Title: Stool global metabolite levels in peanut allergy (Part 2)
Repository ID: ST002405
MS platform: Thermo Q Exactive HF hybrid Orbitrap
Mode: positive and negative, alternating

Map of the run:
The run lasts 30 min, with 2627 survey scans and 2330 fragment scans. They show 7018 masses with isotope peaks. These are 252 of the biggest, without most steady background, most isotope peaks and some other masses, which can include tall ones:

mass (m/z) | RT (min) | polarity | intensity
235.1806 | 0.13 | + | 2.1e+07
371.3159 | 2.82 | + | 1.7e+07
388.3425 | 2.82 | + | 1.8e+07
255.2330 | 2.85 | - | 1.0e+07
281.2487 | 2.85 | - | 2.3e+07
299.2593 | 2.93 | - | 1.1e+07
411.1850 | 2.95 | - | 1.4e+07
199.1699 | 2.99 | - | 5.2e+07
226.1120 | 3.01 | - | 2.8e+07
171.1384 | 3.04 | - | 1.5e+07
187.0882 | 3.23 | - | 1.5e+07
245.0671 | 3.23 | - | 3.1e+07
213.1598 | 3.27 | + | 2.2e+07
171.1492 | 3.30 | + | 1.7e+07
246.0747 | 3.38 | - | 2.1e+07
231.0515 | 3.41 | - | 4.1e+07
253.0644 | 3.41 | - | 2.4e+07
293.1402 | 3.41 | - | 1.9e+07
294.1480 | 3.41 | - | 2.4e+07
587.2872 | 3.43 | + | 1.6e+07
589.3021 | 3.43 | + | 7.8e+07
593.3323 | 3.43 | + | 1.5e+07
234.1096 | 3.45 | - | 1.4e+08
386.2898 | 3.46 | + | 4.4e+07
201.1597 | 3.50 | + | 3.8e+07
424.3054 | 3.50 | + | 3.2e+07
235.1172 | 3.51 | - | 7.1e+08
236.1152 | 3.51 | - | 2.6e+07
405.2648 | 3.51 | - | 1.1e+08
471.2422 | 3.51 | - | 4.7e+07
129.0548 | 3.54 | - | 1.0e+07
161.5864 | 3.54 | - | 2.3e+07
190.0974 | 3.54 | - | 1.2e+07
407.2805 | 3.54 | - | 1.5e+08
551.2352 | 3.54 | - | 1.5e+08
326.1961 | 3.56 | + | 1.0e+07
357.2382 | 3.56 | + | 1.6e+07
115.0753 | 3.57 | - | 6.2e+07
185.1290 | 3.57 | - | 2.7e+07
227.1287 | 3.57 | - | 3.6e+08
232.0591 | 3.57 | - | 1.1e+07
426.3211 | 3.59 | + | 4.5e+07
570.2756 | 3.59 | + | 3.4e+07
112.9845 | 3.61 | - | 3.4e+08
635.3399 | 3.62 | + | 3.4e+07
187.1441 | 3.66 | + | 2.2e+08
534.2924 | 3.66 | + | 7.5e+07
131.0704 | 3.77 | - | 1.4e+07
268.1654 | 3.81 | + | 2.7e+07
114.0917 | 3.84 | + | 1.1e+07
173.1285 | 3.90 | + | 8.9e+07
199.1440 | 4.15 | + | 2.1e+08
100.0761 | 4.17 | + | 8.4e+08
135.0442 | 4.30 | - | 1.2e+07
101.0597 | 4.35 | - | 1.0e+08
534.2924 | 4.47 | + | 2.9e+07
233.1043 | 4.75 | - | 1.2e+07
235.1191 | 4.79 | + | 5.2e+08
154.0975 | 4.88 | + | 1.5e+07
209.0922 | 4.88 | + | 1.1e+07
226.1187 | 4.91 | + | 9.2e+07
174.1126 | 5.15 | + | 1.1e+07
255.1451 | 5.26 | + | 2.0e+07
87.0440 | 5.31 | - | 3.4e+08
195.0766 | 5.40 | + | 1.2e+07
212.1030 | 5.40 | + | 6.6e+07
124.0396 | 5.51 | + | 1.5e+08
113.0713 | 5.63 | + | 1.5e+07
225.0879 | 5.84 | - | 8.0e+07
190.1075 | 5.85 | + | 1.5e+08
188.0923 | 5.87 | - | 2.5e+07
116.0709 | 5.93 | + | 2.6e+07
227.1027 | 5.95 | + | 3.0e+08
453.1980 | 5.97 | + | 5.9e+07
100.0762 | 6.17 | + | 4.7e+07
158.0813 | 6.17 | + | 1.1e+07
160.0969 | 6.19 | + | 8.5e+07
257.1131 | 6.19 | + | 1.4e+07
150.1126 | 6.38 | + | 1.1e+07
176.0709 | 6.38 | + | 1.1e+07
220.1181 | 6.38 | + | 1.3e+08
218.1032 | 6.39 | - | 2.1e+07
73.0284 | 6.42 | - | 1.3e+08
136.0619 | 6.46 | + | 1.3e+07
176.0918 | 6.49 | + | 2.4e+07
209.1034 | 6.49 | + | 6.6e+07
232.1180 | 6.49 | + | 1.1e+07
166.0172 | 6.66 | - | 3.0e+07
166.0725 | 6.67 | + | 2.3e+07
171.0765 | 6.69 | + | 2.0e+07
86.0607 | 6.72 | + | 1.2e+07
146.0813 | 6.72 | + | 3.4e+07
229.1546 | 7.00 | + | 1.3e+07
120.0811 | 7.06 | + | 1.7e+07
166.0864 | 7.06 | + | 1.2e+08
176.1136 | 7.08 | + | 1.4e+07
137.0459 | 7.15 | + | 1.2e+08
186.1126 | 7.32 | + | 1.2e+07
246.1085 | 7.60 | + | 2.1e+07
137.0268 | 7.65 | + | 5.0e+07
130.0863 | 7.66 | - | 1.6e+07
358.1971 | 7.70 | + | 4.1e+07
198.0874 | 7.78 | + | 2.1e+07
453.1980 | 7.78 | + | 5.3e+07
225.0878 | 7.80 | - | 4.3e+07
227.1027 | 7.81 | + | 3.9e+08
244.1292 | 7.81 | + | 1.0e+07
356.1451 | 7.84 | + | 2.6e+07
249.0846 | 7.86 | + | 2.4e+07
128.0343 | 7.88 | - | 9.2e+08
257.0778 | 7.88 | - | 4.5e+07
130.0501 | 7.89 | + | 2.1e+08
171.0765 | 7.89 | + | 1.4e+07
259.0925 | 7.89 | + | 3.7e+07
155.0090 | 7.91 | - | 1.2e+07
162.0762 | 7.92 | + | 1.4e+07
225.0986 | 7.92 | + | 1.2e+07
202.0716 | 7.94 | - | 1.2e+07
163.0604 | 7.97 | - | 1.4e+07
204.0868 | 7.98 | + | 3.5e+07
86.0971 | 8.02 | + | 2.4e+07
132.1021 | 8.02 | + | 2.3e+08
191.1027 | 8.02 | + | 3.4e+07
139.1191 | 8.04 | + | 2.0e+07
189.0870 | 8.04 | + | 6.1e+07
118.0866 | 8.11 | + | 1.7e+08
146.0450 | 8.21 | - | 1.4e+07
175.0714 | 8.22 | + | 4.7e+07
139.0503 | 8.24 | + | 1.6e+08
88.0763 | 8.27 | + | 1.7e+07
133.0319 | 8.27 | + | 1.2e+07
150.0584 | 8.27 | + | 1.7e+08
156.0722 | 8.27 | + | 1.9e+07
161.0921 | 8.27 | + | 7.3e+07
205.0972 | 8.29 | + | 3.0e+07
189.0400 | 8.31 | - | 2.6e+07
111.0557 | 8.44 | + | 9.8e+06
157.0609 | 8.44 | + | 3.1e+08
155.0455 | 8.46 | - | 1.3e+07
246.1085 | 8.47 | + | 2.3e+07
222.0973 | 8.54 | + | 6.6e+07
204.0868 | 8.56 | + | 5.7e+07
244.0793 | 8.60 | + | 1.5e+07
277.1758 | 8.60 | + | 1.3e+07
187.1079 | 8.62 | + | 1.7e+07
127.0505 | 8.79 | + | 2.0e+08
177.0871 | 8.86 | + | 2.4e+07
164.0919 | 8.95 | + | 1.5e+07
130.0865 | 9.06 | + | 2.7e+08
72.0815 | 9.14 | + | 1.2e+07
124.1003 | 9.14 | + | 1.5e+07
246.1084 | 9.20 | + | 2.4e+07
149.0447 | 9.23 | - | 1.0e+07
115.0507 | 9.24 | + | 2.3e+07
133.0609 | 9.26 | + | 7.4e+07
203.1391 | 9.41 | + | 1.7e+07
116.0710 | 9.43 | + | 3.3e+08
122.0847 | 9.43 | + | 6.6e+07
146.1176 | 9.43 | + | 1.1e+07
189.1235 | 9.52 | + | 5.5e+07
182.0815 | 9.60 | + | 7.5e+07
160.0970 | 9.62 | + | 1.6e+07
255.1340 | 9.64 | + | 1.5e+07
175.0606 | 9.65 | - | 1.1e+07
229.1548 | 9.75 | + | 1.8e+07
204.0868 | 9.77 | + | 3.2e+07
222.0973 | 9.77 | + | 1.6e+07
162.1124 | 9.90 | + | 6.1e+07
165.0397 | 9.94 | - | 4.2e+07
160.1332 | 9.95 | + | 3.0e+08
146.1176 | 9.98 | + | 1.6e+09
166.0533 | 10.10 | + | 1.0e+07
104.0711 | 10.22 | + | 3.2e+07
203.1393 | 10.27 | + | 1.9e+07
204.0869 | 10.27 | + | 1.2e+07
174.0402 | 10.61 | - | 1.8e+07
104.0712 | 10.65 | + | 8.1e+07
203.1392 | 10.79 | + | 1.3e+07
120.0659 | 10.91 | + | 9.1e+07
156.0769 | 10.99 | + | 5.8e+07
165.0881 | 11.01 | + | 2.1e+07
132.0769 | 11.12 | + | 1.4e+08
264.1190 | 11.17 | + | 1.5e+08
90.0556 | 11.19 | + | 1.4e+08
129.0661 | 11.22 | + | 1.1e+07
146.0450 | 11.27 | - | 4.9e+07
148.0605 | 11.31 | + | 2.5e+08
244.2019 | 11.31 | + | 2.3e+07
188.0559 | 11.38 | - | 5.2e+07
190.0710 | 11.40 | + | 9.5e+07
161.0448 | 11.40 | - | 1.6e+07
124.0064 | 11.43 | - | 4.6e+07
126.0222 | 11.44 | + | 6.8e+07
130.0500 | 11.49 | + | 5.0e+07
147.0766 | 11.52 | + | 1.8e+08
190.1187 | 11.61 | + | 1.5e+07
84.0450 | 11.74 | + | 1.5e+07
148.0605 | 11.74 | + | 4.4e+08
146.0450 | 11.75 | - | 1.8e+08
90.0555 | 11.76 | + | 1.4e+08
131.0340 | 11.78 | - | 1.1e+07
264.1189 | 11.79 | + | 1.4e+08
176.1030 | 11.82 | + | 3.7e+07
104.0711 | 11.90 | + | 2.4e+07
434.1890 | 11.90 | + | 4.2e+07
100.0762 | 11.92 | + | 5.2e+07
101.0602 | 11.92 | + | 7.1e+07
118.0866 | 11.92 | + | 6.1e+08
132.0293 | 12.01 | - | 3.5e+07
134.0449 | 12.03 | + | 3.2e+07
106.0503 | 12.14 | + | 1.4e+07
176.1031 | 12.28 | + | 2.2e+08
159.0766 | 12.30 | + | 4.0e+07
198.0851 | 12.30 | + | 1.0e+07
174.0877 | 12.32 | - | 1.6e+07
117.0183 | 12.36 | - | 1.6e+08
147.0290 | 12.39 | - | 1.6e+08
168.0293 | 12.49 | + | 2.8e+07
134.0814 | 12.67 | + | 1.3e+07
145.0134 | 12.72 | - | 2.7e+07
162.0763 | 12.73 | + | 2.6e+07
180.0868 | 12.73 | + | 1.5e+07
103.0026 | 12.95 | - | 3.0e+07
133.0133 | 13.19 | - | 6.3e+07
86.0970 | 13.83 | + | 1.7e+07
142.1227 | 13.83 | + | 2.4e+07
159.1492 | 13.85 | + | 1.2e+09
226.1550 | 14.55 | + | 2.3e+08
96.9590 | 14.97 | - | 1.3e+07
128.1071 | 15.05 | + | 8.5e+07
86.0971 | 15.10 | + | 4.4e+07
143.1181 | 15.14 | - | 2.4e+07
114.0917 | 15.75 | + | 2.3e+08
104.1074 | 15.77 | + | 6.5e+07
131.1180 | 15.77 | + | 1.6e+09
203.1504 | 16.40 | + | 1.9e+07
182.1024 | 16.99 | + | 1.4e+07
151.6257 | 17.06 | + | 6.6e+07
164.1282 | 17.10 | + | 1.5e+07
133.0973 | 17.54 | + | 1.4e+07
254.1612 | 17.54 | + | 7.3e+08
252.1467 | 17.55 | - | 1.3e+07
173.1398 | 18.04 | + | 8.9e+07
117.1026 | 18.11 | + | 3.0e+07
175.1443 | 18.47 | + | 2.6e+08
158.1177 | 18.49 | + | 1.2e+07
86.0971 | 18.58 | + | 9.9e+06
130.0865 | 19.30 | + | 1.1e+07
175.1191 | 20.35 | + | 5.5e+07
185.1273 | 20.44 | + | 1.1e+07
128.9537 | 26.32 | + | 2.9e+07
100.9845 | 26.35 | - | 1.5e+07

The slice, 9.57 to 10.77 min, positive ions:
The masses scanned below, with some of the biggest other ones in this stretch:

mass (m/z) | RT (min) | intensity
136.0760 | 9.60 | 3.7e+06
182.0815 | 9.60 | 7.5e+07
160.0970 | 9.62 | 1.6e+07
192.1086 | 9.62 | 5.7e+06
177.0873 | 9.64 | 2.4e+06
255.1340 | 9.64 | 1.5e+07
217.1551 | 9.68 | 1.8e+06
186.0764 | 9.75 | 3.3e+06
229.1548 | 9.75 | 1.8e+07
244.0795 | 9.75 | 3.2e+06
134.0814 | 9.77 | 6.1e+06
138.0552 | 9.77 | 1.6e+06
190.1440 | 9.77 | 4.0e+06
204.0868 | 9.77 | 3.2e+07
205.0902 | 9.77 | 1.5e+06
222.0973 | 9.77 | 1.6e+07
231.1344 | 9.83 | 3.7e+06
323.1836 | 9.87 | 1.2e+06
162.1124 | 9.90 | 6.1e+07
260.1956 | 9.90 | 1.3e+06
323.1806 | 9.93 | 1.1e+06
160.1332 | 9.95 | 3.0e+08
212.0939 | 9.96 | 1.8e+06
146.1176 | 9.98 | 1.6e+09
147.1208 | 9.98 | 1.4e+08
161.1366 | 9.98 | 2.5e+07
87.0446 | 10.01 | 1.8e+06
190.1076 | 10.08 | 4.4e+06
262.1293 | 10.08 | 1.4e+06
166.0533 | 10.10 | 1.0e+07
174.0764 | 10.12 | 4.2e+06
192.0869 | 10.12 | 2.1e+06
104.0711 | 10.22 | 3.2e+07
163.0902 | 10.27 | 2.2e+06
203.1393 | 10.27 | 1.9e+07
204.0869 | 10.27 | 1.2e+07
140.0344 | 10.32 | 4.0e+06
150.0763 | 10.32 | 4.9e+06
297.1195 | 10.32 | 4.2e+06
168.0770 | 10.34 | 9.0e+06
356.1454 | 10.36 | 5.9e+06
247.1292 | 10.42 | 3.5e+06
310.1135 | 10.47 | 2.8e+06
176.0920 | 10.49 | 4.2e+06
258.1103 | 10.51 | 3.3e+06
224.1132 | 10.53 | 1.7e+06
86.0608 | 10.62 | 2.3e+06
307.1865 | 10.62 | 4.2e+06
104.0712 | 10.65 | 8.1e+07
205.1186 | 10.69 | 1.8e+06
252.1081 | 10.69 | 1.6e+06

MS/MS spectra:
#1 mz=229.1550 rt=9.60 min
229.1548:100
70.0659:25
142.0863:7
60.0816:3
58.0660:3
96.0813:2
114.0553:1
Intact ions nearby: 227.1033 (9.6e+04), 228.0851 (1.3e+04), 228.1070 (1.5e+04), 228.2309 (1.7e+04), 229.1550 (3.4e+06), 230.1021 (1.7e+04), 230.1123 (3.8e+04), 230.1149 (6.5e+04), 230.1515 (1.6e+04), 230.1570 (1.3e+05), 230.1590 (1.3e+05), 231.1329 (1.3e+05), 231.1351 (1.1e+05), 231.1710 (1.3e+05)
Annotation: The ion is C11H21N2O3+. Confidence 0.99.
Peak assignments:
  m/z 58.0660 C3H8N+
  m/z 60.0816 C3H10N+
  m/z 70.0659 C4H8N+
  m/z 96.0813 C6H10N+
  m/z 114.0553 C5H8NO2+
  m/z 142.0863 C7H12NO2+ (C4H9NO lost)
  m/z 229.1548 precursor

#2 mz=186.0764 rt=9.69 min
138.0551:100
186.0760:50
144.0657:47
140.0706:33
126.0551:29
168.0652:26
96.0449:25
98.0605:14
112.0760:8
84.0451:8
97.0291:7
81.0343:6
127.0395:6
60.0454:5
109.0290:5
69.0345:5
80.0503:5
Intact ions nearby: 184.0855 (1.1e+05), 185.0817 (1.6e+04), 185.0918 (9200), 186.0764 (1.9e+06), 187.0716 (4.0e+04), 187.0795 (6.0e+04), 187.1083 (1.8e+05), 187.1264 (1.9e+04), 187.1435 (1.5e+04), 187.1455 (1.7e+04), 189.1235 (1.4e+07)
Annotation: The ion is C8H12NO4+. Confidence 1.00. Likely class: Organooxygen compounds.
Peak assignments:
  m/z 60.0454 C2H6NO+
  m/z 69.0345 C4H5O+
  m/z 80.0503 C5H6N+
  m/z 81.0343 C5H5O+
  m/z 84.0451 C4H6NO+
  m/z 96.0449 C5H6NO+ (C3H6O3 lost)
  m/z 97.0291 C5H5O2+ (C3H7NO2 lost)
  m/z 98.0605 C5H8NO+ (C3H4O3 lost)
  m/z 109.0290 C6H5O2+ (C2H7NO2 lost)
  m/z 112.0760 C6H10NO+ (C2H2O3 lost)
  m/z 126.0551 C6H8NO2+ (C2H4O2 lost)
  m/z 127.0395 C6H7O3+ (C2H5NO lost)
  m/z 138.0551 C7H8NO2+ (CH4O2 lost)
  m/z 140.0706 C7H10NO2+ (CH2O2 lost)
  m/z 144.0657 C6H10NO3+ (C2H2O lost)
  m/z 168.0652 C8H10NO3+ (H2O lost)
  m/z 186.0760 precursor

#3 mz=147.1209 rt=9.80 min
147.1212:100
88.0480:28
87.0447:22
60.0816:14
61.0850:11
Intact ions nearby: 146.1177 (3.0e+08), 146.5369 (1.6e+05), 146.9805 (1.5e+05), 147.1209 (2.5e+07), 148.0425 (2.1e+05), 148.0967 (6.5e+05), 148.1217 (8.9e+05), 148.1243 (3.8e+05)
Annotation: The ion is C7H16NO2+. What was isolated is the M+1 isotope of that ion.

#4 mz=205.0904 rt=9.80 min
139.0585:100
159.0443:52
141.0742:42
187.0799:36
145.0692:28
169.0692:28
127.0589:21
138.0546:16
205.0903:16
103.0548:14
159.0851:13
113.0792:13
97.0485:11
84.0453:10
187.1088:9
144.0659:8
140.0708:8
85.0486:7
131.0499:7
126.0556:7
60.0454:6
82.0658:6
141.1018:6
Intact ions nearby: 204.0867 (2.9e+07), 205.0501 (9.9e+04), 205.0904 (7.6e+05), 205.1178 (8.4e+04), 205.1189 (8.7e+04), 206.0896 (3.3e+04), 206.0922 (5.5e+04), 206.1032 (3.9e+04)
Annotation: The ion is C8H14NO5+. What was isolated is the M+1 isotope of that ion.

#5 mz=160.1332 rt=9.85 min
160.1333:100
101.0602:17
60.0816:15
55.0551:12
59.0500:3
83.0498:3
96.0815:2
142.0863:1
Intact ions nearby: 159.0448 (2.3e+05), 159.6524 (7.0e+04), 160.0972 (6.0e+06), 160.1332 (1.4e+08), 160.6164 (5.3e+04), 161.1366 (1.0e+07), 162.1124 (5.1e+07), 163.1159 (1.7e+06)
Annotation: The ion is C8H18NO2+. Confidence 1.00.
Peak assignments:
  m/z 55.0551 C4H7+
  m/z 59.0500 C3H7O+
  m/z 60.0816 C3H10N+
  m/z 83.0498 C5H7O+
  m/z 96.0815 C6H10N+
  m/z 101.0602 C5H9O2+ (C3H9N lost)
  m/z 160.1333 precursor

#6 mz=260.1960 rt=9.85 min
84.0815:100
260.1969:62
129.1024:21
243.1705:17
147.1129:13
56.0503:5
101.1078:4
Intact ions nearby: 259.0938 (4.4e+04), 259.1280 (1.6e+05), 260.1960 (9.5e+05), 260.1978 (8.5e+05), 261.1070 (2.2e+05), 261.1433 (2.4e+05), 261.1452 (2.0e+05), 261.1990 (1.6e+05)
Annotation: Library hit: H-Lys-Leu-OH; C12H25N3O3; [M+H]+; CC(C)CC(NC(=O)C(N)CCCCN)C(=O)O. Isomers are not excluded.
Peak assignments:
  m/z 56.0503 C3H6N+
  m/z 84.0815 C5H10N+
  m/z 101.1078 C5H13N2+
  m/z 129.1024 C6H13N2O+
  m/z 147.1129 C6H15N2O2+
  m/z 243.1705 C12H23N2O3+ (NH3 lost)
  m/z 260.1969 precursor

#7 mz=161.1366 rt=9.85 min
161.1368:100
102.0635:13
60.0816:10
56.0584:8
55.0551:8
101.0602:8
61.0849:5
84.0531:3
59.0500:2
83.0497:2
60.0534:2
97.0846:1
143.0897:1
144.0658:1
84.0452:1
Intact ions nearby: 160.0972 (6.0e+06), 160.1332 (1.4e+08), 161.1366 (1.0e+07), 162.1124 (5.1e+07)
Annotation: The ion is C8H18NO2+. What was isolated is the M+1 isotope of that ion.

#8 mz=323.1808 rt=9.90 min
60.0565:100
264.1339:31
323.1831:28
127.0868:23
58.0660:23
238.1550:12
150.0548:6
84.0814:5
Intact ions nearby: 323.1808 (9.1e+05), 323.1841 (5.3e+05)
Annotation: Best ion formula, uncertain: C14H23N6O3+. Confidence 0.58.
Peak assignments:
  m/z 58.0660 C3H8N+
  m/z 84.0814 C5H10N+
  m/z 127.0868 C6H11N2O+
  m/z 150.0548 C8H8NO2+
  m/z 238.1550 C12H20N3O2+ (C2H3N3O lost)
  m/z 264.1339 C13H18N3O3+ (CH5N3 lost)
  m/z 323.1831 precursor

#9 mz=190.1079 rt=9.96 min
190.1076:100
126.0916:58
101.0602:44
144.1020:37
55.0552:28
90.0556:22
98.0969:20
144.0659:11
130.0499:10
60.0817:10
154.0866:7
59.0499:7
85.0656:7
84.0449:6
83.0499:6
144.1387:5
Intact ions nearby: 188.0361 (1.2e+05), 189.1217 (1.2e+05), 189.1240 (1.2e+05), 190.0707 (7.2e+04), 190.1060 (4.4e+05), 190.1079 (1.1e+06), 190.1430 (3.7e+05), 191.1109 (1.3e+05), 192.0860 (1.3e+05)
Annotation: The ion is C8H16NO4+. Confidence 1.00. Likely class: Carboxylic acids and derivatives.
Peak assignments:
  m/z 55.0552 C4H7+
  m/z 59.0499 C3H7O+
  m/z 60.0817 C3H10N+
  m/z 83.0499 C5H7O+
  m/z 84.0449 C4H6NO+
  m/z 85.0656 C5H9O+
  m/z 90.0556 C3H8NO2+
  m/z 98.0969 C6H12N+ (C2H4O4 lost)
  m/z 101.0602 C5H9O2+ (C3H7NO2 lost)
  m/z 126.0916 C7H12NO+ (CH2O2 + H2O lost)
  m/z 130.0499 C5H8NO3+ (C3H8O lost)
  m/z 144.0659 C6H10NO3+ (C2H6O lost)
  m/z 144.1020 C7H14NO2+ (CH2O2 lost)
  m/z 154.0866 C8H12NO2+ (2 H2O lost)
  m/z 190.1076 precursor

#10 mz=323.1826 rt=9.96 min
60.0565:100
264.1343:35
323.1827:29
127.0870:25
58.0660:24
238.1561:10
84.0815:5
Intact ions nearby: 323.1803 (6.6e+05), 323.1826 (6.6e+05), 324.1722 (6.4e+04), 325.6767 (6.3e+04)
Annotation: Best ion formula, uncertain: C14H23N6O3+. Confidence 0.58.
Peak assignments:
  m/z 58.0660 C3H8N+
  m/z 84.0815 C5H10N+
  m/z 127.0870 C6H11N2O+
  m/z 238.1561 C12H20N3O2+ (C2H3N3O lost)
  m/z 264.1343 C13H18N3O3+ (CH5N3 lost)
  m/z 323.1827 precursor

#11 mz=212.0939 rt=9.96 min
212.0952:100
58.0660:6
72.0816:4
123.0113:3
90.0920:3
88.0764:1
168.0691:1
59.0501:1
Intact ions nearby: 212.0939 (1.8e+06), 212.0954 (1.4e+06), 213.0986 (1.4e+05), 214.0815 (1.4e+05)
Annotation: The ion is C7H18NO4S+. Confidence 1.00.
Peak assignments:
  m/z 58.0660 C3H8N+
  m/z 59.0501 C3H7O+
  m/z 72.0816 C4H10N+
  m/z 88.0764 C4H10NO+
  m/z 90.0920 C4H12NO+
  m/z 123.0113 C3H7O3S+ (C4H11NO lost)
  m/z 168.0691 C5H14NO3S+ (C2H4O lost)
  m/z 212.0952 precursor

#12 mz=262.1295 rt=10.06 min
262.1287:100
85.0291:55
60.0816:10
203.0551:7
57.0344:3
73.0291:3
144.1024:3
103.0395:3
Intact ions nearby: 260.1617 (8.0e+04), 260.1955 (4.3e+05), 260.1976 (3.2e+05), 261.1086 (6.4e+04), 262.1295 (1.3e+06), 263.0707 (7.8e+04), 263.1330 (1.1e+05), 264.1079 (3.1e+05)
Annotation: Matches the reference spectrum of CAR 4:1;O2: C11H19NO6, ion [M+H]+. Belongs to acylcarnitine.
Peak assignments:
  m/z 57.0344 C3H5O+
  m/z 60.0816 C3H10N+
  m/z 73.0291 C3H5O2+
  m/z 85.0291 C4H5O2+
  m/z 103.0395 C4H7O3+
  m/z 144.1024 C7H14NO2+
  m/z 203.0551 C8H11O6+ (C3H9N lost)
  m/z 262.1287 precursor

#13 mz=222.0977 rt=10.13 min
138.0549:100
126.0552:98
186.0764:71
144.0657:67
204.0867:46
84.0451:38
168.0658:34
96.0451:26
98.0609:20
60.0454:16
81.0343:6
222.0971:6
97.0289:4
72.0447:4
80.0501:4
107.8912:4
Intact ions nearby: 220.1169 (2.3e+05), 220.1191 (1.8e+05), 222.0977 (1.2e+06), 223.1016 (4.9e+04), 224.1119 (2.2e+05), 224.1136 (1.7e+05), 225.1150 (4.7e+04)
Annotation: [M+H]+ of N-acetylglucosamine (C8H15NO6); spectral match. CC(=O)NC1C(O)OC(CO)C(O)C1O Ambiguous: N-Acetyl-D-Mannosamine (CC(=O)NC(C=O)C(O)C(O)C(O)CO) fits too.
Peak assignments:
  m/z 60.0454 C2H6NO+
  m/z 72.0447 C3H6NO+
  m/z 80.0501 C5H6N+
  m/z 81.0343 C5H5O+
  m/z 84.0451 C4H6NO+
  m/z 96.0451 C5H6NO+
  m/z 97.0289 C5H5O2+
  m/z 98.0609 C5H8NO+
  m/z 126.0552 C6H8NO2+
  m/z 138.0549 C7H8NO2+
  m/z 144.0657 C6H10NO3+ (C2H6O3 lost)
  m/z 168.0658 C8H10NO3+ (3 H2O lost)
  m/z 186.0764 C8H12NO4+ (2 H2O lost)
  m/z 204.0867 C8H14NO5+ (H2O lost)
  m/z 222.0971 precursor

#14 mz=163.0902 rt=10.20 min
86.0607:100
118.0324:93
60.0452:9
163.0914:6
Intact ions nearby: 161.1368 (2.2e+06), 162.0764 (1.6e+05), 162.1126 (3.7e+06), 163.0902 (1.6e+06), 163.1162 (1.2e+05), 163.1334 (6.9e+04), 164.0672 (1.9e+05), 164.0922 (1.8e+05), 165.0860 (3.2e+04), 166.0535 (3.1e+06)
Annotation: Ion C6H15N2OS+, likely [M+H]+ of C6H14N2OS; structure open. Confidence 0.76.
Peak assignments:
  m/z 60.0452 C2H6NO+
  m/z 86.0607 C4H8NO+ (C2H7NS lost)
  m/z 118.0324 C4H8NOS+ (C2H7N lost)
  m/z 163.0914 precursor

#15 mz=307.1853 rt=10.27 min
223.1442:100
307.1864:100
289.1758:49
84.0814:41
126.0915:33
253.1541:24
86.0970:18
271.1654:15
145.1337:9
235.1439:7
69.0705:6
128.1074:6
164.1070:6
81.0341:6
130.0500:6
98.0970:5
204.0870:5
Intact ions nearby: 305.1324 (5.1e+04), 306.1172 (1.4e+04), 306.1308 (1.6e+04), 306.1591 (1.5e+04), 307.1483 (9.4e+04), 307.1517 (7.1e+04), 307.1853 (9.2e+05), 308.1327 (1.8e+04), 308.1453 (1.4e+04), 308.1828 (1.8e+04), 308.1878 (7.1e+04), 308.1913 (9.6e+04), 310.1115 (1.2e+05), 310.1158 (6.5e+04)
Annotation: Ion C13H27N2O6+, likely [M+H]+ of C13H26N2O6; structure open. Confidence 0.99. Likely class: Organooxygen compounds.
Possible structures for C13H26N2O6 [M+H]+ (probability):
  CC(=O)NCCCCCNCC(=O)C(O)C(O)C(O)CO (in silico) 0.18
  CC(=O)NCCCCCNCC1(O)OC(CO)C(O)C1O (in silico) 0.03
  not listed 0.79
Peak assignments:
  m/z 69.0705 C5H9+
  m/z 81.0341 C5H5O+
  m/z 84.0814 C5H10N+
  m/z 86.0970 C5H12N+
  m/z 98.0970 C6H12N+
  m/z 126.0915 C7H12NO+
  m/z 128.1074 C7H14NO+
  m/z 130.0500 C5H8NO3+
  m/z 145.1337 C7H17N2O+
  m/z 164.1070 C10H14NO+
  m/z 204.0870 C8H14NO5+
  m/z 223.1442 C12H19N2O2+
  m/z 235.1439 C13H19N2O2+
  m/z 253.1541 C13H21N2O3+ (3 H2O lost)
  m/z 271.1654 C13H23N2O4+ (2 H2O lost)
  m/z 289.1758 C13H25N2O5+ (H2O lost)
  m/z 307.1864 precursor

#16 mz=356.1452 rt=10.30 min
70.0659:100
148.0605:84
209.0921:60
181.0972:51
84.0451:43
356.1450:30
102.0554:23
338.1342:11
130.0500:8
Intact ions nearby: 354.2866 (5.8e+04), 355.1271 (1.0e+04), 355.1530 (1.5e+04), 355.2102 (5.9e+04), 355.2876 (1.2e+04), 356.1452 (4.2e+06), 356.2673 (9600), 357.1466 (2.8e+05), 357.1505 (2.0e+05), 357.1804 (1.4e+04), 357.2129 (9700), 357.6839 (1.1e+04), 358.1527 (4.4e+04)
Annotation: Ion C15H22N3O7+, likely [M+H]+ of C15H21N3O7; structure open. Confidence 0.93. Likely class: Polypeptides.
Possible structures (probability):
  O=C(O)CCC(NC(=O)C1CCCN1C(=O)C1CCC(=O)N1)C(=O)O as [M+H]+ (in silico) 0.18
  Glu-Pro-Glu, NC(CCC(=O)O)C(=O)N1CCCC1C(=O)NC(CCC(=O)O)C(=O)O as [M+H-H2O]+ 0.04
  not listed 0.78
Peak assignments:
  m/z 70.0659 C4H8N+
  m/z 84.0451 C4H6NO+
  m/z 102.0554 C4H8NO2+
  m/z 130.0500 C5H8NO3+
  m/z 148.0605 C5H10NO4+
  m/z 181.0972 C9H13N2O2+
  m/z 209.0921 C10H13N2O3+
  m/z 338.1342 C15H20N3O6+ (H2O lost)
  m/z 356.1450 precursor

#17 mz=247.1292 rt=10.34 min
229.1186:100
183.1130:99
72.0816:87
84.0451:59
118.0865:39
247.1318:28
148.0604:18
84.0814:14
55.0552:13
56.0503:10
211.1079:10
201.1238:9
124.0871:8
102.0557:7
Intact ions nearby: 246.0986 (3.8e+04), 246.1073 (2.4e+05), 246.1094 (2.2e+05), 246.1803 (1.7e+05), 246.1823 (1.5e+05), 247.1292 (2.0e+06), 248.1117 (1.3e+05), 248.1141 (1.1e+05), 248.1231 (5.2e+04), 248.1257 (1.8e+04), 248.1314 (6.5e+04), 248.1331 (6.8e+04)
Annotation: Tentatively H-glu-val-oh, CC(C)C(NC(=O)C(N)CCC(=O)O)C(=O)O or a related isomer (C10H18N2O5, [M+H]+). Confidence 0.65. Likely class: Carboxylic acids and derivatives.
Peak assignments:
  m/z 55.0552 C4H7+
  m/z 56.0503 C3H6N+
  m/z 72.0816 C4H10N+
  m/z 84.0451 C4H6NO+
  m/z 84.0814 C5H10N+
  m/z 102.0557 C4H8NO2+
  m/z 118.0865 C5H12NO2+
  m/z 148.0604 C5H10NO4+ (C5H9NO lost)
  m/z 183.1130 C9H15N2O2+ (CH2O2 + H2O lost)
  m/z 201.1238 C9H17N2O3+ (CH2O2 lost)
  m/z 211.1079 C10H15N2O3+ (2 H2O lost)
  m/z 229.1186 C10H17N2O4+ (H2O lost)
  m/z 247.1318 precursor

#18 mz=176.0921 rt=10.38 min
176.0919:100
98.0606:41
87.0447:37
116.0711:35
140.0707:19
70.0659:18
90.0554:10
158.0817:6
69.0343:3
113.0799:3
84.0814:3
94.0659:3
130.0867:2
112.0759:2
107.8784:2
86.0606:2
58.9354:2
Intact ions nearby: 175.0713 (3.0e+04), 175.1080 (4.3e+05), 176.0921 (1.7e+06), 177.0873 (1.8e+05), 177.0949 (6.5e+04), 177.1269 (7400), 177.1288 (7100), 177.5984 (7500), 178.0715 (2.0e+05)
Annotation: Likely Spermidic acid, O=C(O)CCCNCCC(=O)O (C7H13NO4, [M+H]+). Confidence 0.70.
Possible structures for C7H13NO4 [M+H]+ (probability):
  Spermidic acid, O=C(O)CCCNCCC(=O)O 0.70
  not listed 0.30
Peak assignments:
  m/z 69.0343 C4H5O+
  m/z 70.0659 C4H8N+
  m/z 84.0814 C5H10N+ (C2H4O4 lost)
  m/z 86.0606 C4H8NO+ (C3H6O3 lost)
  m/z 87.0447 C4H7O2+ (C3H7NO2 lost)
  m/z 90.0554 C3H8NO2+ (C4H6O2 lost)
  m/z 94.0659 C6H8N+
  m/z 98.0606 C5H8NO+ (C2H6O3 lost)
  m/z 112.0759 C6H10NO+ (CH2O2 + H2O lost)
  m/z 116.0711 C5H10NO2+ (C2H4O2 lost)
  m/z 130.0867 C6H12NO2+ (CH2O2 lost)
  m/z 140.0707 C7H10NO2+ (2 H2O lost)
  m/z 158.0817 C7H12NO3+ (H2O lost)
  m/z 176.0919 precursor

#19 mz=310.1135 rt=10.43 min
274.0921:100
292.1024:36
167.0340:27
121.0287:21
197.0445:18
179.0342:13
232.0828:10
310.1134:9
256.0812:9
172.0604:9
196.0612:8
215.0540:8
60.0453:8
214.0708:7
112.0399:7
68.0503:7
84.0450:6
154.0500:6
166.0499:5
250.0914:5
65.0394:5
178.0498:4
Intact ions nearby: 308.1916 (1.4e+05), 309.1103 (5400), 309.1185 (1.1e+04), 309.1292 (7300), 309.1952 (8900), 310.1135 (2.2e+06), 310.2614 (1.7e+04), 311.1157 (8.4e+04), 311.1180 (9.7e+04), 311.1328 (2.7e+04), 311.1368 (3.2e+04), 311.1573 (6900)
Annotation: [M+H]+ of N-acetylneuraminate (C11H19NO9); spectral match. CC(=O)NC1C(O)CC(O)(C(=O)O)OC1C(O)C(O)CO Ambiguous: Aceneuramic acid (CC(=O)NC(C(O)CC(=O)C(=O)O)C(O)C(O)C(O)CO) fits too.
Peak assignments:
  m/z 60.0453 C2H6NO+
  m/z 68.0503 C4H6N+
  m/z 84.0450 C4H6NO+
  m/z 112.0399 C5H6NO2+
  m/z 121.0287 C7H5O2+
  m/z 154.0500 C7H8NO3+
  m/z 166.0499 C8H8NO3+
  m/z 167.0340 C8H7O4+
  m/z 172.0604 C7H10NO4+
  m/z 178.0498 C9H8NO3+
  m/z 179.0342 C9H7O4+
  m/z 196.0612 C9H10NO4+
  m/z 197.0445 C9H9O5+
  m/z 214.0708 C9H12NO5+
  m/z 232.0828 C9H14NO6+ (C2H6O3 lost)
  m/z 250.0914 C9H16NO7+ (C2H4O2 lost)
  m/z 256.0812 C11H14NO6+ (3 H2O lost)
  m/z 274.0921 C11H16NO7+ (2 H2O lost)
  m/z 292.1024 C11H18NO8+ (H2O lost)
  m/z 310.1134 precursor

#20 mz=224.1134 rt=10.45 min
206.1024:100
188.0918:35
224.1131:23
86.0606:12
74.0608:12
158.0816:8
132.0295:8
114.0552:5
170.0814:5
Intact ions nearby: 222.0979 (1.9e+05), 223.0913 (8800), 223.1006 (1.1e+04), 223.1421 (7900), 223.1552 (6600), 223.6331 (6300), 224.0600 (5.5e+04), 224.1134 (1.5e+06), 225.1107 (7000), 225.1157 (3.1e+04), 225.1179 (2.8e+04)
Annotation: Ion C8H18NO6+, likely [M+H]+ of C8H17NO6; structure open. Confidence 0.98. Likely class: Organooxygen compounds.
Possible structures for C8H17NO6 [M+H]+ (probability):
  O=CC(NCCO)C(O)C(O)C(O)CO (in silico) 0.12
  3-(2-hydroxyethylamino)-6-(hydroxymethyl)oxane-2,4,5-triol, OCCNC1C(O)OC(CO)C(O)C1O 0.07
  OCCNCC1OC(O)(CO)C(O)C1O 0.04
  not listed 0.77
Peak assignments:
  m/z 74.0608 C3H8NO+
  m/z 86.0606 C4H8NO+
  m/z 114.0552 C5H8NO2+
  m/z 158.0816 C7H12NO3+
  m/z 170.0814 C8H12NO3+ (3 H2O lost)
  m/z 188.0918 C8H14NO4+ (2 H2O lost)
  m/z 206.1024 C8H16NO5+ (H2O lost)
  m/z 224.1131 precursor

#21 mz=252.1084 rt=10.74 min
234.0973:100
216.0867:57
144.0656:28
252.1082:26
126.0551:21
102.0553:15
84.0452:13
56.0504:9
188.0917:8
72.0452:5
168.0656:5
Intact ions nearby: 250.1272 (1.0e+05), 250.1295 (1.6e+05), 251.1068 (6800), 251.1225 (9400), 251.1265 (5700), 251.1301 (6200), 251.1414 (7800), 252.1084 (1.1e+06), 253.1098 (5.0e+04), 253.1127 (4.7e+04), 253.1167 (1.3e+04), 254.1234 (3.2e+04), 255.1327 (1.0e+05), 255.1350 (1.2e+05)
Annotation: Ion C9H18NO7+, likely [M+H]+ of C9H17NO7; structure open. Confidence 0.96.
Peak assignments:
  m/z 56.0504 C3H6N+
  m/z 72.0452 C3H6NO+
  m/z 84.0452 C4H6NO+
  m/z 102.0553 C4H8NO2+
  m/z 126.0551 C6H8NO2+
  m/z 144.0656 C6H10NO3+
  m/z 168.0656 C8H10NO3+
  m/z 188.0917 C8H14NO4+ (CH2O2 + H2O lost)
  m/z 216.0867 C9H14NO5+ (2 H2O lost)
  m/z 234.0973 C9H16NO6+ (H2O lost)
  m/z 252.1082 precursor

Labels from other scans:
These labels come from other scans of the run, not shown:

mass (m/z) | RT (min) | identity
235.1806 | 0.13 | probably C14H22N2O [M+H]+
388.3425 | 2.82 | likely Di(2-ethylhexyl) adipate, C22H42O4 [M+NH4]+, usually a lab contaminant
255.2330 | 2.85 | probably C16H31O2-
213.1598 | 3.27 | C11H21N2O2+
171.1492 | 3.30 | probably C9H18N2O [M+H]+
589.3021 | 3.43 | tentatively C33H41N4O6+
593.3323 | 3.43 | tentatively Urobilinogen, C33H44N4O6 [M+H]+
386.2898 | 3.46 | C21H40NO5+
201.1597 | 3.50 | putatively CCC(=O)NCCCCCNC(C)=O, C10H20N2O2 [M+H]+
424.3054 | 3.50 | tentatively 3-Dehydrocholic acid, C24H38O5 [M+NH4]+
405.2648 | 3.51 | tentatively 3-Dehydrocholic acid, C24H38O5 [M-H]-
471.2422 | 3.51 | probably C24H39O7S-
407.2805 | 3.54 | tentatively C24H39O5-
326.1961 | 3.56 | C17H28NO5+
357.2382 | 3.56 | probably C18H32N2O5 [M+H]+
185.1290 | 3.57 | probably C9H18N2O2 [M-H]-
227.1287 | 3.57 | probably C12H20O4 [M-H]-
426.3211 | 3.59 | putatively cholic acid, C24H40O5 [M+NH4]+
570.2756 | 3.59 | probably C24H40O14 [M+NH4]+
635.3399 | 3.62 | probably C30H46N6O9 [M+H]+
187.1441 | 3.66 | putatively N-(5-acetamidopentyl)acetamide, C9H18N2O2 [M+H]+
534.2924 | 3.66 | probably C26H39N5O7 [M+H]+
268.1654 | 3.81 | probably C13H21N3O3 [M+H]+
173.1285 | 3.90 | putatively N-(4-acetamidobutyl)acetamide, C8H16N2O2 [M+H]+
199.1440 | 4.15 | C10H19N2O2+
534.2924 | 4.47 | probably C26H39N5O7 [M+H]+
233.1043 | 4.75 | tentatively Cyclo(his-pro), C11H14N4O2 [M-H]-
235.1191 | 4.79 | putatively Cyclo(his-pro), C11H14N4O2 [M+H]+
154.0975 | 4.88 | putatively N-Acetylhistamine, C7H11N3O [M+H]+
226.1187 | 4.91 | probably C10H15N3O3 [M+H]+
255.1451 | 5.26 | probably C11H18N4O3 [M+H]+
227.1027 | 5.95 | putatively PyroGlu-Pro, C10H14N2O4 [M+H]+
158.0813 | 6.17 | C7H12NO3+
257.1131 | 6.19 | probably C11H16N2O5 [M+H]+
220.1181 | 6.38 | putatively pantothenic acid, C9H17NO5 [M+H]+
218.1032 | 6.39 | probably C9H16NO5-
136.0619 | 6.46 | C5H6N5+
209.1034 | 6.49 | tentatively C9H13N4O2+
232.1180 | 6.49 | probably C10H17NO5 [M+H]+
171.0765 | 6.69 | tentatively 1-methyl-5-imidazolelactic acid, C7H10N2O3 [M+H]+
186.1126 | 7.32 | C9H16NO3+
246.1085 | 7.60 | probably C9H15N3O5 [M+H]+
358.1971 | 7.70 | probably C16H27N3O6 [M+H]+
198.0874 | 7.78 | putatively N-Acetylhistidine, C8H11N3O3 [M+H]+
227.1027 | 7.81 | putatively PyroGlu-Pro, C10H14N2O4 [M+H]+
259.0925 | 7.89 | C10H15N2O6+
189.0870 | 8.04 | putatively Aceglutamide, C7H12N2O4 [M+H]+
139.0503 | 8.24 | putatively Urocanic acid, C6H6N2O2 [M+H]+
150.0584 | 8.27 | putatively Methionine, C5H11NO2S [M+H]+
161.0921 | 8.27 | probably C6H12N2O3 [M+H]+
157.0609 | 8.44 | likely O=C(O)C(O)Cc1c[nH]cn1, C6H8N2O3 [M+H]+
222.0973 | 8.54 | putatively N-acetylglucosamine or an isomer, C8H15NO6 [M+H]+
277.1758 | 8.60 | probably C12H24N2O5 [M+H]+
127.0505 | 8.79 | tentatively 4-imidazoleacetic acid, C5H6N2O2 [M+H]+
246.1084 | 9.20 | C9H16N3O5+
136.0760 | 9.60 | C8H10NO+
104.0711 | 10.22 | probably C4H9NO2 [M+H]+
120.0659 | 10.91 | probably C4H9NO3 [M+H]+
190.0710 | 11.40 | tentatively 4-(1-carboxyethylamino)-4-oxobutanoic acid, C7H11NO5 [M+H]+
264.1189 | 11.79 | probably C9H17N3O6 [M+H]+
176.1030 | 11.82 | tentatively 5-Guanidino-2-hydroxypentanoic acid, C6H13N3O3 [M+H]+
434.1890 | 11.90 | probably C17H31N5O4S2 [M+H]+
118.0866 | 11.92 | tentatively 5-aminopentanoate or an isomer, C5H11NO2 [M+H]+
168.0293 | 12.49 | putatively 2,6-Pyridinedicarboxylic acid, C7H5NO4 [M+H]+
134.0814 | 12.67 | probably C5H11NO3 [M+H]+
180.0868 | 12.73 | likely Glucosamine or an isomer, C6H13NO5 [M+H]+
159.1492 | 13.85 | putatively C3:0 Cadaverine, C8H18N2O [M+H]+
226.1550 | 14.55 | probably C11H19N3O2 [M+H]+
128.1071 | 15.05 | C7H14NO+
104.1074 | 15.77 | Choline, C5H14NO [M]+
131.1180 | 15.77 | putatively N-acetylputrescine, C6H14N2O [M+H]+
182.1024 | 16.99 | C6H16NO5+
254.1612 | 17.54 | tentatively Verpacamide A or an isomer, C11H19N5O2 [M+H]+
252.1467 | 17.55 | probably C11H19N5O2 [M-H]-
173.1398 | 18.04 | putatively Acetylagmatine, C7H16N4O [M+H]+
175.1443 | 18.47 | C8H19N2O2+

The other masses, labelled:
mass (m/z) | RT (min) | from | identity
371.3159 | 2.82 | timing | probably [M+H]+ of the molecule that gives 388.3425 (likely Di(2-ethylhexyl) adipate), usually a lab contaminant
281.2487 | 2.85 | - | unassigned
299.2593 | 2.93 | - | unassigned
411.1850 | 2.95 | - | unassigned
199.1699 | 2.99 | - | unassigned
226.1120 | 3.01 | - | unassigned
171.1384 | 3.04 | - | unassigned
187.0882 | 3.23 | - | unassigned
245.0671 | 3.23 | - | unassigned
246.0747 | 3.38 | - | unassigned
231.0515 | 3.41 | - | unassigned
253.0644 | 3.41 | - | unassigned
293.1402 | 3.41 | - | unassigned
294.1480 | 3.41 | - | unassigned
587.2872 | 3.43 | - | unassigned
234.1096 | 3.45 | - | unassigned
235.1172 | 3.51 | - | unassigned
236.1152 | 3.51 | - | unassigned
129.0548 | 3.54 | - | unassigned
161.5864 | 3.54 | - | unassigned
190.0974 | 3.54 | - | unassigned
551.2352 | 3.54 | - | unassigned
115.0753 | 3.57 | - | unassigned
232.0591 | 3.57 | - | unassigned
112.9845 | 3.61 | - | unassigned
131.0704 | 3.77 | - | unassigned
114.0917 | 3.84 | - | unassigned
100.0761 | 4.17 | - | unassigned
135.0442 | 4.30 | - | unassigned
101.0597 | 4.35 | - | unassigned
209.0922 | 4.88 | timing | probably [M+H-NH3]+ of the molecule that gives 226.1187 (C10H15N3O3)
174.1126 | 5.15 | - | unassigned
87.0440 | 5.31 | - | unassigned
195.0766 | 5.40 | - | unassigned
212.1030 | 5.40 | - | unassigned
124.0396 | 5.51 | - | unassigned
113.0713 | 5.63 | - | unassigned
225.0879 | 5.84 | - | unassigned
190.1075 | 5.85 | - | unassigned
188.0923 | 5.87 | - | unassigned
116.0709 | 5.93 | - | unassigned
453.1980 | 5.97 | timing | probably [2M+H]+ of the molecule that gives 227.1027 (putatively PyroGlu-Pro)
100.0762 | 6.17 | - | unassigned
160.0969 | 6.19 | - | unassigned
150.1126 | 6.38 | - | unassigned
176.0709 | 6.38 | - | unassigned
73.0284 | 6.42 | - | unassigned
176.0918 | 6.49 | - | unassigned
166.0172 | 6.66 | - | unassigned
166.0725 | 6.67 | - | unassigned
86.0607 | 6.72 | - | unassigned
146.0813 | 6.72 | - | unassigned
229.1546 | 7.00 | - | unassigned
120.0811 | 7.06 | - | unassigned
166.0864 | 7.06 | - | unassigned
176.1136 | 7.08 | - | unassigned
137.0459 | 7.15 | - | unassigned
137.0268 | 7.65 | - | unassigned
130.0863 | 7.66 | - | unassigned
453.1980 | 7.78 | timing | probably [2M+H]+ of the molecule that gives 227.1027 (putatively PyroGlu-Pro)
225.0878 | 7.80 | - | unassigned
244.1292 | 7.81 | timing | probably [M+NH4]+ of the molecule that gives 227.1027 (putatively PyroGlu-Pro)
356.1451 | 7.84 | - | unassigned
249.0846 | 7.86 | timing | probably [M+Na]+ of the molecule that gives 227.1027 (putatively PyroGlu-Pro)
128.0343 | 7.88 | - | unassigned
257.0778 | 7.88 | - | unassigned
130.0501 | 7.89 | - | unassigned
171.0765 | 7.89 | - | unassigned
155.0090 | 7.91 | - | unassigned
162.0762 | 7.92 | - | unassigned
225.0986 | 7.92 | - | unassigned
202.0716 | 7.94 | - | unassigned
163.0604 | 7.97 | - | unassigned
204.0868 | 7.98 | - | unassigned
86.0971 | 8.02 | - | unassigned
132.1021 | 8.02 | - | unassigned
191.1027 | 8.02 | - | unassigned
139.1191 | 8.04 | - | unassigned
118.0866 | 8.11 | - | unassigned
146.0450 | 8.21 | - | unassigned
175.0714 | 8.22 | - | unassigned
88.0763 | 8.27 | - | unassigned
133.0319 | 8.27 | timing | probably [M+H-NH3]+ of the molecule that gives 150.0584 (putatively Methionine)
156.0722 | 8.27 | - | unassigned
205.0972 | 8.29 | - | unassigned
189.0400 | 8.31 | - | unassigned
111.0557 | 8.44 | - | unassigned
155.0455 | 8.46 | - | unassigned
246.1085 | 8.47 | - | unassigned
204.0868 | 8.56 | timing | probably [M+H-H2O]+ of the molecule that gives 222.0973 (putatively N-acetylglucosamine or an isomer)
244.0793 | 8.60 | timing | probably [M+Na]+ of the molecule that gives 222.0973 (putatively N-acetylglucosamine or an isomer)
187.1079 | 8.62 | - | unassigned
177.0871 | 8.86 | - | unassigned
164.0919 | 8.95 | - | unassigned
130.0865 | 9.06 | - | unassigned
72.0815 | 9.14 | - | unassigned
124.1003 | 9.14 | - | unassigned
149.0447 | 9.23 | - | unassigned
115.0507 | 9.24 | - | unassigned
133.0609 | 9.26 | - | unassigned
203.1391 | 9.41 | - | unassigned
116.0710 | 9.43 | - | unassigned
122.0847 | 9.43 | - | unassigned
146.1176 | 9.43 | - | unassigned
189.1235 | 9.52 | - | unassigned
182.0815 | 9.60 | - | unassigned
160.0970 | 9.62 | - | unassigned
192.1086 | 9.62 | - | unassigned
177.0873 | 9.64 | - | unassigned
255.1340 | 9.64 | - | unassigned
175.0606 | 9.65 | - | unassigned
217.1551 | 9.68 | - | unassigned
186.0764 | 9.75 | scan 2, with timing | probably [M+H-2H2O]+ of the molecule that gives 222.0973 (putatively N-acetylglucosamine or an isomer)
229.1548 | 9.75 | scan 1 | C11H21N2O3+
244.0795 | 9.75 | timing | probably [M+Na]+ of the molecule that gives 222.0973 (putatively N-acetylglucosamine or an isomer)
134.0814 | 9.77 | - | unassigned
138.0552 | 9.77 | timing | probably an in-source fragment of the molecule that gives 222.0973 (putatively N-acetylglucosamine or an isomer)
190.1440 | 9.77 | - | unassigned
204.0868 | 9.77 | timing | probably [M+H-H2O]+ of the molecule that gives 222.0973 (putatively N-acetylglucosamine or an isomer)
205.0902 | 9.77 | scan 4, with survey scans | probably an isotope peak of 204.0868
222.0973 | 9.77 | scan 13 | putatively N-acetylglucosamine or an isomer, C8H15NO6 [M+H]+
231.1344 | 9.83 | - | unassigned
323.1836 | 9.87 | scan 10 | tentatively C14H23N6O3+
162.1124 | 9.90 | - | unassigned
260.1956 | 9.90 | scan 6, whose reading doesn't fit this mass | unassigned
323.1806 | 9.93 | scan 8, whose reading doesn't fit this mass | unassigned
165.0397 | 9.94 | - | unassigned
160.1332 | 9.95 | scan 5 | C8H18NO2+
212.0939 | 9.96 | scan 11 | C7H18NO4S+
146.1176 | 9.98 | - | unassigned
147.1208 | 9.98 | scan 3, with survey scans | probably an isotope peak of 146.1176
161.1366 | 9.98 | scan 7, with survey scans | probably an isotope peak of 160.1332
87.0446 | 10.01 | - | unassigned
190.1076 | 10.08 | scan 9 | C8H16NO4+
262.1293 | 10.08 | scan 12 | putatively CAR 4:1;O2, C11H19NO6 [M+H]+
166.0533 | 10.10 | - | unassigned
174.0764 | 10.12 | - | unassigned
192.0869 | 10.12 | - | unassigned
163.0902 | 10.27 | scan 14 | probably C6H14N2OS [M+H]+
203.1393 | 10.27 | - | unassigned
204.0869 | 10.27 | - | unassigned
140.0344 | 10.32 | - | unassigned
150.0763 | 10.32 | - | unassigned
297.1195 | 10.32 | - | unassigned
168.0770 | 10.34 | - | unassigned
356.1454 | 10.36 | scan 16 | probably C15H21N3O7 [M+H]+
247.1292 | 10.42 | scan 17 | tentatively H-glu-val-oh or an isomer, C10H18N2O5 [M+H]+
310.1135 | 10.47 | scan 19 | putatively N-acetylneuraminate or an isomer, C11H19NO9 [M+H]+
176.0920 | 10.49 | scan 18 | likely Spermidic acid, C7H13NO4 [M+H]+
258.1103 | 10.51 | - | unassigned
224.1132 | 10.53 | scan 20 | probably C8H17NO6 [M+H]+
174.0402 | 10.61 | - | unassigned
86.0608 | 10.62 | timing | probably an in-source fragment of the molecule that gives 224.1132 (C8H17NO6)
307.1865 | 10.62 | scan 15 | probably C13H26N2O6 [M+H]+
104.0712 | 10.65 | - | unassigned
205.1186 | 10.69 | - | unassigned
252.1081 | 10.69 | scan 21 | probably C9H17NO7 [M+H]+
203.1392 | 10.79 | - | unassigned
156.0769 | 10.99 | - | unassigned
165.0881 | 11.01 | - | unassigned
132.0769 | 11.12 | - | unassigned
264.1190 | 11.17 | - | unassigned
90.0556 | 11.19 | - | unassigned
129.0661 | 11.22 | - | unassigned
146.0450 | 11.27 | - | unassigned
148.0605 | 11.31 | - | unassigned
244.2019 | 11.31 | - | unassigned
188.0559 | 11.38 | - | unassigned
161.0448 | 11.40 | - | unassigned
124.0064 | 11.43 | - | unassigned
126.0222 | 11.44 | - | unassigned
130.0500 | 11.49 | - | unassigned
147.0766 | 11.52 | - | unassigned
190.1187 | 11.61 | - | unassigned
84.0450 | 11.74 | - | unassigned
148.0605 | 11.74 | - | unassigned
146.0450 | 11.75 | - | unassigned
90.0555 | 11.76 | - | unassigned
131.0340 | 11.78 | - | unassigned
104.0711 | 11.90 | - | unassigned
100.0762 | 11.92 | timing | probably [M+H-H2O]+ of the molecule that gives 118.0866 (tentatively 5-aminopentanoate or an isomer)
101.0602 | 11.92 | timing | probably [M+H-NH3]+ of the molecule that gives 118.0866 (tentatively 5-aminopentanoate or an isomer)
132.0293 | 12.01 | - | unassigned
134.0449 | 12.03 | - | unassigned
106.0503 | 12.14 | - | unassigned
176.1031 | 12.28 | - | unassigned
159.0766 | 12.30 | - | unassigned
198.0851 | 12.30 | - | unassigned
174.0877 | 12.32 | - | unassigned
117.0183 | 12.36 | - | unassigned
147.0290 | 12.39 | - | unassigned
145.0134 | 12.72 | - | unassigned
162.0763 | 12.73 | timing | probably [M+H-H2O]+ of the molecule that gives 180.0868 (likely Glucosamine or an isomer)
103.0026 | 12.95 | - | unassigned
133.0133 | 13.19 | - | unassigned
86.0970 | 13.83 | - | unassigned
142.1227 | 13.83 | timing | probably [M+H-NH3]+ of the molecule that gives 159.1492 (putatively C3:0 Cadaverine)
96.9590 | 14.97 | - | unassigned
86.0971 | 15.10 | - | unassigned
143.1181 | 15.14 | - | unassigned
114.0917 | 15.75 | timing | probably [M+H-NH3]+ of the molecule that gives 131.1180 (putatively N-acetylputrescine)
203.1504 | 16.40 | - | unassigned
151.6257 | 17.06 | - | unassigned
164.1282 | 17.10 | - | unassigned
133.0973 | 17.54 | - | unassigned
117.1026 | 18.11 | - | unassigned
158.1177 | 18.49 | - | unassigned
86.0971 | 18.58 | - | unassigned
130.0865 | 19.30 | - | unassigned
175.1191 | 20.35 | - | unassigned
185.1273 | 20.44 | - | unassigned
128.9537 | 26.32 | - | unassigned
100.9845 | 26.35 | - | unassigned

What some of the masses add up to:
- At 2.82 min, 2 masses probably come from one molecule, likely Di(2-ethylhexyl) adipate (C22H42O4), usually a lab contaminant: 388.3425 [M+NH4]+ and 371.3159 [M+H]+.
- At 4.91 min, 2 masses probably come from one molecule, C10H15N3O3: 226.1187 [M+H]+ and 209.0922 [M+H-NH3]+.
- At 5.95 min, 2 masses probably come from one molecule, putatively PyroGlu-Pro (C10H14N2O4): 227.1027 [M+H]+ and 453.1980 [2M+H]+.
- At 7.81 min, 4 masses probably come from one molecule, putatively PyroGlu-Pro (C10H14N2O4): 227.1027 [M+H]+, 249.0846 [M+Na]+, 244.1292 [M+NH4]+ and 453.1980 [2M+H]+.
- At 8.27 min, 2 masses probably come from one molecule, putatively Methionine (C5H11NO2S): 150.0584 [M+H]+ and 133.0319 [M+H-NH3]+.
- At 8.54 min, 3 masses probably come from one molecule, putatively N-acetylglucosamine or an isomer (C8H15NO6): 222.0973 [M+H]+, 244.0793 [M+Na]+ and 204.0868 [M+H-H2O]+.
- At 9.77 min, 5 masses probably come from one molecule, putatively N-acetylglucosamine or an isomer (C8H15NO6): 222.0973 [M+H]+, 244.0795 [M+Na]+, 204.0868 [M+H-H2O]+, 186.0764 [M+H-2H2O]+ and 138.0552 fragment.
- At 10.53 min, 2 masses probably come from one molecule, C8H17NO6: 224.1132 [M+H]+ and 86.0608 fragment.
- At 11.92 min, 3 masses probably come from one molecule, tentatively 5-aminopentanoate or an isomer (C5H11NO2): 118.0866 [M+H]+, 100.0762 [M+H-H2O]+ and 101.0602 [M+H-NH3]+.
- At 12.73 min, 2 masses probably come from one molecule, likely Glucosamine or an isomer (C6H13NO5): 180.0868 [M+H]+ and 162.0763 [M+H-H2O]+.
- At 13.85 min, 2 masses probably come from one molecule, putatively C3:0 Cadaverine (C8H18N2O): 159.1492 [M+H]+ and 142.1227 [M+H-NH3]+.
- At 15.77 min, 2 masses probably come from one molecule, putatively N-acetylputrescine (C6H14N2O): 131.1180 [M+H]+ and 114.0917 [M+H-NH3]+.